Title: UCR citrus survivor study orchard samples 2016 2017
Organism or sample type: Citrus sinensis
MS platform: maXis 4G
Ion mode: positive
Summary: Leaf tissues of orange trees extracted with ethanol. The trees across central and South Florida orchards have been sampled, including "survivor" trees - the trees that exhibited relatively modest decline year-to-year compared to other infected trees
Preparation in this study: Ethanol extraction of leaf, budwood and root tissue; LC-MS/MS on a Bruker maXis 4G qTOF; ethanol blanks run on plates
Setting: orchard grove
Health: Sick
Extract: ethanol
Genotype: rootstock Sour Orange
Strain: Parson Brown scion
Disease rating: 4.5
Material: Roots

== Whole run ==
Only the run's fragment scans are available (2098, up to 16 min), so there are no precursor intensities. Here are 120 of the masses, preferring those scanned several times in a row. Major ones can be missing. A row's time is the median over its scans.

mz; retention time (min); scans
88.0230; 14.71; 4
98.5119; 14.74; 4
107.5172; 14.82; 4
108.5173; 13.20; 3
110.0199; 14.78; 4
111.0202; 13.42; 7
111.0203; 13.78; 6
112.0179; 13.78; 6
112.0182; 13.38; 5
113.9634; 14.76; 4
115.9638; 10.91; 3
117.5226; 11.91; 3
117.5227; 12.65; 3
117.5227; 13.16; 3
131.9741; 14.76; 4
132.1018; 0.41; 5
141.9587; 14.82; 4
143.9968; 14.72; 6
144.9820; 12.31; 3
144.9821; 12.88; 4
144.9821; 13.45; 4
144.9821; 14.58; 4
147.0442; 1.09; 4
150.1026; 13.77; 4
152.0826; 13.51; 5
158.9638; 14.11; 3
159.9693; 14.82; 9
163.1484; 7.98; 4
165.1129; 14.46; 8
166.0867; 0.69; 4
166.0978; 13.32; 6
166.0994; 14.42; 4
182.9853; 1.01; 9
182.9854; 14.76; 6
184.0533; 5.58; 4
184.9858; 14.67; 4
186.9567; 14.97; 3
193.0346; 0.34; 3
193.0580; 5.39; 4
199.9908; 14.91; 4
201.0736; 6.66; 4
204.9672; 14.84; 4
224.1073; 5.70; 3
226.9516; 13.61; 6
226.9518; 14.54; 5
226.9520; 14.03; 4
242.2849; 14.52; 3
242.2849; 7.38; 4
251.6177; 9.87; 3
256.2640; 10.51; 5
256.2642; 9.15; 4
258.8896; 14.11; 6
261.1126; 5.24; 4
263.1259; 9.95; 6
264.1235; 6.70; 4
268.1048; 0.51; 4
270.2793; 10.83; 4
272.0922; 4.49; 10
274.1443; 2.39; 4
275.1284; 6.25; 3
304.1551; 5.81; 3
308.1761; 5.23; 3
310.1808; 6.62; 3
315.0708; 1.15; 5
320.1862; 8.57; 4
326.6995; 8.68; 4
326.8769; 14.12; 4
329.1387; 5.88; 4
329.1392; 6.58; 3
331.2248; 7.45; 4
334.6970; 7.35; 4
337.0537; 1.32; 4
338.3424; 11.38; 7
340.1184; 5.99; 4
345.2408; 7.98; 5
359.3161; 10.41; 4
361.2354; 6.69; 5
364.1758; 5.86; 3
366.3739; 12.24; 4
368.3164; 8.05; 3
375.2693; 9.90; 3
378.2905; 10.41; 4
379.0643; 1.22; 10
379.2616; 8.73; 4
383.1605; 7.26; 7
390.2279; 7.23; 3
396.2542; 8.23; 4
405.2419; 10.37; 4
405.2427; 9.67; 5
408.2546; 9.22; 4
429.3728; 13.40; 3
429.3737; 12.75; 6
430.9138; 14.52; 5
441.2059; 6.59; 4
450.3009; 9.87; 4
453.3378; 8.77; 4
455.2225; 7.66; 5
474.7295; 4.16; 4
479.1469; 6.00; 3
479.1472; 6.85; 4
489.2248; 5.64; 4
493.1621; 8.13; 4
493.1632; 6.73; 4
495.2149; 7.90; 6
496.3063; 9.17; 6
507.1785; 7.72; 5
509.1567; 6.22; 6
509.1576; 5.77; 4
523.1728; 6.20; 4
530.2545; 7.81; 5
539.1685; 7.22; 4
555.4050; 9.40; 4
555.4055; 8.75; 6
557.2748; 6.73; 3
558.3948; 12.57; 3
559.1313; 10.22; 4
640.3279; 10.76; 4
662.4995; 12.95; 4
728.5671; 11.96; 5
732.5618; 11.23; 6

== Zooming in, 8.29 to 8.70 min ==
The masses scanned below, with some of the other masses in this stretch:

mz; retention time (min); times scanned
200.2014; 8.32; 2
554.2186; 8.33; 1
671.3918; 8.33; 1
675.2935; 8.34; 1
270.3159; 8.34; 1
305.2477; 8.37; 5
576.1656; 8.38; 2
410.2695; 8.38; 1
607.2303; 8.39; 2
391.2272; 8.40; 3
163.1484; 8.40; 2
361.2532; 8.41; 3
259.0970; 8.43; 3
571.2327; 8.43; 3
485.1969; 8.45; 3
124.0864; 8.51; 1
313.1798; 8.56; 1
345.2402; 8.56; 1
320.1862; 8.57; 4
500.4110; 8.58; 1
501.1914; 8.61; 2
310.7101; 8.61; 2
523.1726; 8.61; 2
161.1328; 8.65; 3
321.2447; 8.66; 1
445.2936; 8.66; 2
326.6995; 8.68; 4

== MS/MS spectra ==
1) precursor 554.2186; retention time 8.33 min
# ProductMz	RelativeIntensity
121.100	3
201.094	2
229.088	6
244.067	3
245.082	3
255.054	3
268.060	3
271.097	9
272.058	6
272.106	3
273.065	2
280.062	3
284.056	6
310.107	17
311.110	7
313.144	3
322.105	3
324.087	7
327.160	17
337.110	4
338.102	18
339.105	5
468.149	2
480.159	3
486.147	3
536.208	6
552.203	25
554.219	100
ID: Losses from the precursor: H2O to 536.208. Formula candidates: C30H36NO7S+ 0.32. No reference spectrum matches.

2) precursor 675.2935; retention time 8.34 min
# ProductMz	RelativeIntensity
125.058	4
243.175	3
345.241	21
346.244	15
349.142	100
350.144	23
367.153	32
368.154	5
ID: Ion formula probably C40H44NaO8+. Estimated probability 0.64.

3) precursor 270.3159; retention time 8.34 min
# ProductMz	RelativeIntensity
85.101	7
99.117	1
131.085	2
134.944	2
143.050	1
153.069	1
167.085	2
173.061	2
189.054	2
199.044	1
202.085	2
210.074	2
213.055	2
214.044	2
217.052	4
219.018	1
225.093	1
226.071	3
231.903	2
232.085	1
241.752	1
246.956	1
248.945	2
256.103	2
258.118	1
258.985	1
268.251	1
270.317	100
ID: Ion formula probably C18H40N+.

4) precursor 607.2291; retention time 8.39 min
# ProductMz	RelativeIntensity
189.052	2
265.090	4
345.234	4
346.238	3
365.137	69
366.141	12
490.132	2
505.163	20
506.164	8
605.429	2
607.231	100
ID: Ion formula probably C35H36NaO8+. Estimated probability 0.68.

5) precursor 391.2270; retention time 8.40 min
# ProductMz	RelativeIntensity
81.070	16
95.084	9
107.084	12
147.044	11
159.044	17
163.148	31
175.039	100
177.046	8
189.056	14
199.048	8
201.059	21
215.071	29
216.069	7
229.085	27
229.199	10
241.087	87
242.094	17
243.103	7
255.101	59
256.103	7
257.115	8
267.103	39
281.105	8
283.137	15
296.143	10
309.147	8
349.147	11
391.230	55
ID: Ion formula probably C26H31O3+. This scan alone may not settle the call. Estimated probability 0.75.
Peak formulas, by exact mass: 81.070 C6H9+; 107.084 C8H11+; 147.044 C9H7O2+; 159.044 C10H7O2+; 163.148 C12H19+; 175.039 C10H7O3+; 215.071 C13H11O3+ (C13H20 lost); 229.085 C14H13O3+ (C12H18 lost); 241.087 C15H13O3+ (C11H18 lost); 243.103 C15H15O3+ (C11H16 lost); 255.101 C16H15O3+ (C10H16 lost); 257.115 C16H17O3+ (C10H14 lost); 267.103 C17H15O3+ (C9H16 lost); 309.147 C20H21O3+ (C6H10 lost); 391.230 C26H31O3+ (precursor)

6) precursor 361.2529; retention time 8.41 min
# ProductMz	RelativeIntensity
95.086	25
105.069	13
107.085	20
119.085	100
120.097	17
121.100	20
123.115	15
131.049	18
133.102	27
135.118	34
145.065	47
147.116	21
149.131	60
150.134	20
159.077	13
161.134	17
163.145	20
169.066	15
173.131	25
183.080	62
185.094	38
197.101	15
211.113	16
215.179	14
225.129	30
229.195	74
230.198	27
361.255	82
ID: Fragments with one fitting formula: 135.118 C10H15+, 107.085 C8H11+, 95.086 C7H11+. No confident formula. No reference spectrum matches.

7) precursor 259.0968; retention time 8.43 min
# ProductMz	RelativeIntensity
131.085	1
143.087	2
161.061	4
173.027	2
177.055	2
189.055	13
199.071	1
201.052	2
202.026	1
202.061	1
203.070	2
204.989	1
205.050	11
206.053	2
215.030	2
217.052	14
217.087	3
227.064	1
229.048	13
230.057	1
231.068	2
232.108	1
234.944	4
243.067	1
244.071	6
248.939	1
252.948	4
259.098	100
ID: Composition C15H15O4+; not identified further. Possibly formed in the source. Estimated probability 1.00.
Peak formulas, by exact mass: 131.085 C10H11+ (C5H4O4 lost); 161.061 C10H9O2+ (C5H6O2 lost); 177.055 C10H9O3+ (C5H6O lost); 189.055 C11H9O3+ (C4H6O lost); 203.070 C12H11O3+ (C3H4O lost); 205.050 C11H9O4+ (C4H6 lost); 217.087 C13H13O3+ (C2H2O lost); 229.048 C13H9O4+ (C2H6 lost); 243.067 C14H11O4+ (CH4 lost); 259.098 C15H15O4+ (precursor)

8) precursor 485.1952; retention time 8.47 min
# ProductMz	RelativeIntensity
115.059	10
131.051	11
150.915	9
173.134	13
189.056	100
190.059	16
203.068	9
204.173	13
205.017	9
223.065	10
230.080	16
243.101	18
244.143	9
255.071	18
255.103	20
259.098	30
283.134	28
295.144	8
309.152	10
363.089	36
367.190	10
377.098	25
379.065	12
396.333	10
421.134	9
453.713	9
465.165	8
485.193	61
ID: C30H29O6+; most likely C30H28O6 as [M+H]+. No structure assigned. This scan alone may not settle the call. Estimated probability 0.83.
Peak formulas, by exact mass: 173.134 C13H17+; 189.056 C11H9O3+; 243.101 C15H15O3+; 255.103 C16H15O3+; 259.098 C15H15O4+; 283.134 C18H19O3+; 363.089 C21H15O6+ (C9H14 lost); 377.098 C22H17O6+ (C8H12 lost); 485.193 C30H29O6+ (precursor)

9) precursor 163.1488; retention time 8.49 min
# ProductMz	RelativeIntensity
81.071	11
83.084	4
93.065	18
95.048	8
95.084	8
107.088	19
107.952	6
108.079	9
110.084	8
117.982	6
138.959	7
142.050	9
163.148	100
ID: Composition C12H19+; not identified further. This scan alone may not settle the call.

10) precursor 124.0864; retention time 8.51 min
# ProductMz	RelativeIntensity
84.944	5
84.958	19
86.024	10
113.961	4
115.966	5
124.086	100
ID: Ion formula probably C6H10N3+. This scan alone may not settle the call.

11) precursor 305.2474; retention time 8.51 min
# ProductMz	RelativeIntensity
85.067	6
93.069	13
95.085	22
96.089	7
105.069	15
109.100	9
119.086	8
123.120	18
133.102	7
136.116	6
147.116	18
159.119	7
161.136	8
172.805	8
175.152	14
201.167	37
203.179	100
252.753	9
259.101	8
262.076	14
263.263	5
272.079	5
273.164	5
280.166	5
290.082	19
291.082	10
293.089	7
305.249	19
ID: C20H33O2+; most likely C20H32O2 as [M+H]+. No structure assigned. Estimated probability 0.75.
Peak formulas, by exact mass: 93.069 C7H9+; 95.085 C7H11+; 105.069 C8H9+; 109.100 C8H13+ (C12H20O2 lost); 119.086 C9H11+ (C11H22O2 lost); 133.102 C10H13+ (C10H20O2 lost); 147.116 C11H15+ (C9H18O2 lost); 203.179 C15H23+ (C5H10O2 lost); 305.249 C20H33O2+ (precursor)

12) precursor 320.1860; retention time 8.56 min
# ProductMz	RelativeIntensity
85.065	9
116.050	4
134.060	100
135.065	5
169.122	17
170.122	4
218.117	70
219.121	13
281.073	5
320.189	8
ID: Ion formula probably C18H26NO4+. Estimated probability 0.68.
Peak formulas, by exact mass: 85.065 C5H9O+; 116.050 C8H6N+; 134.060 C8H8NO+ (C10H18O3 lost); 169.122 C10H17O2+ (C8H9NO2 lost); 218.117 C13H16NO2+ (C5H10O2 lost)

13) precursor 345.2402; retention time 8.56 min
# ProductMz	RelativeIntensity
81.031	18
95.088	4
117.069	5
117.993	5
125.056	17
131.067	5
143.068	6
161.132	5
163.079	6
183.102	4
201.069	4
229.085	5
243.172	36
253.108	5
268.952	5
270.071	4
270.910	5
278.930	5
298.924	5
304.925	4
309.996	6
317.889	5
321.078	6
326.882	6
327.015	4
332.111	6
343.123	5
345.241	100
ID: Ion formula probably C20H34NaO3+. This scan alone may not settle the call.

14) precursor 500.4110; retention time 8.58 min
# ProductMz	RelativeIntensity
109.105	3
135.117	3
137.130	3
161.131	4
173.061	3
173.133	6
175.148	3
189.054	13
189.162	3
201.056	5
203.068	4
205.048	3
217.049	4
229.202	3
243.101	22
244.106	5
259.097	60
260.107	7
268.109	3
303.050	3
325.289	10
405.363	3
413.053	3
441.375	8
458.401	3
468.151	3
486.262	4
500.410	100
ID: Formula candidates: C32H54NO3+ 0.58. Assuming C32H54NO3+: fragments: 458.401 C30H52NO2+, 441.375 C30H49O2+, 325.289 C24H37+, 243.101 C15H15O3+, 203.068 C12H11O3+, 201.056 C12H9O3+, 189.054 C11H9O3+, 175.148 C13H19+, 173.133 C13H17+, 161.131 C12H17+, 135.117 C10H15+. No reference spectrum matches.

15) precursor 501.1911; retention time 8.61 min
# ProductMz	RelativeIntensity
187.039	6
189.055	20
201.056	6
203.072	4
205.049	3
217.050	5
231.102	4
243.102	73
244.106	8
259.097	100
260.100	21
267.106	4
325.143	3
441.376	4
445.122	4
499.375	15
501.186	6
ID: Ion formula probably C30H29O7+. Estimated probability 0.53.
Peak formulas, by exact mass: 187.039 C11H7O3+; 189.055 C11H9O3+; 201.056 C12H9O3+; 217.050 C12H9O4+; 231.102 C14H15O3+; 243.102 C15H15O3+; 259.097 C15H15O4+; 501.186 C30H29O7+ (precursor)

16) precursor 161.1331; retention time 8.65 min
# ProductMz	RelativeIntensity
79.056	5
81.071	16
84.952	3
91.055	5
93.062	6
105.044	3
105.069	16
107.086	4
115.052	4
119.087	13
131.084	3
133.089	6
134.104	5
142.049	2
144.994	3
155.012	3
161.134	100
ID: Possibly a dimer of the ion at 81.071. Losses from the precursor: C3H6 to 119.087, C4H8 to 105.069. Fragments with one fitting formula: 107.086 C8H11+, 81.071 C6H9+, 79.056 C6H7+. No confident formula. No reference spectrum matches.

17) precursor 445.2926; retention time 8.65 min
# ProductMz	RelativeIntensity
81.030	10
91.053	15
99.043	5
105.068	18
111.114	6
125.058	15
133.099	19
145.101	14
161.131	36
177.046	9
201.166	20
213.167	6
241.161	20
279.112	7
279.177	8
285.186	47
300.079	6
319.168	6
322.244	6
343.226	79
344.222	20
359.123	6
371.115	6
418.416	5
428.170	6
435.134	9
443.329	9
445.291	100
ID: C25H42NaO5+; most likely C25H42O5 as [M+Na]+. No structure assigned. This scan alone may not settle the call. Estimated probability 0.88.
Peak formulas, by exact mass: 81.030 C3H6NaO+; 99.043 C5H7O2+; 125.058 C5H10NaO2+; 145.101 C11H13+; 445.291 C25H42NaO5+ (precursor)

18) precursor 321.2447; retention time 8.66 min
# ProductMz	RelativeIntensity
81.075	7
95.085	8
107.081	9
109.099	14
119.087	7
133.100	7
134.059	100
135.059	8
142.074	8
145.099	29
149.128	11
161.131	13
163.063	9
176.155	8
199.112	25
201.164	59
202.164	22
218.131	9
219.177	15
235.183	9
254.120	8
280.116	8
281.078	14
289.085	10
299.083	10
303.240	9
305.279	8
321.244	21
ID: Ion formula probably C20H33O3+. Another ion of the same compound would help confirm this. Much of the strong signal is not assigned to this ion.

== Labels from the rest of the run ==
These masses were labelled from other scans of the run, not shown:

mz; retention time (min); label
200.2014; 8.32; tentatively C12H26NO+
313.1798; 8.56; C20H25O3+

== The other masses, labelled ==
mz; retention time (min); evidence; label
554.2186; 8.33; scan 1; not assigned
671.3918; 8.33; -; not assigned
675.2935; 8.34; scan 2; tentatively C40H44NaO8+
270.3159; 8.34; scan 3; tentatively C18H40N+
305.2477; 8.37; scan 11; probably C20H32O2 [M+H]+
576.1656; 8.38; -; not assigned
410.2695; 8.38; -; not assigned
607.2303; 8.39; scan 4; tentatively C35H36NaO8+
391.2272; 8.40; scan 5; tentatively C26H31O3+
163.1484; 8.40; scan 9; probably C12H19+
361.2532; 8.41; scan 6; not assigned
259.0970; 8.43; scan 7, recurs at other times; C15H15O4+ (perhaps background, or a peak's tail)
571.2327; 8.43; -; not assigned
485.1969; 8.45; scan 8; probably C30H28O6 [M+H]+
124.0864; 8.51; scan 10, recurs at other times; tentatively C6H10N3+ (perhaps background, or a peak's tail)
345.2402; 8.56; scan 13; tentatively C20H34NaO3+
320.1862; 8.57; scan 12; tentatively C18H26NO4+
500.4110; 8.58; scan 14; not assigned
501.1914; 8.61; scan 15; tentatively C30H29O7+
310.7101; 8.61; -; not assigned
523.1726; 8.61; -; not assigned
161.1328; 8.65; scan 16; not assigned
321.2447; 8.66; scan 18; tentatively C20H33O3+ (the spectrum may be mixed)
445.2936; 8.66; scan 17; probably C25H42O5 [M+Na]+
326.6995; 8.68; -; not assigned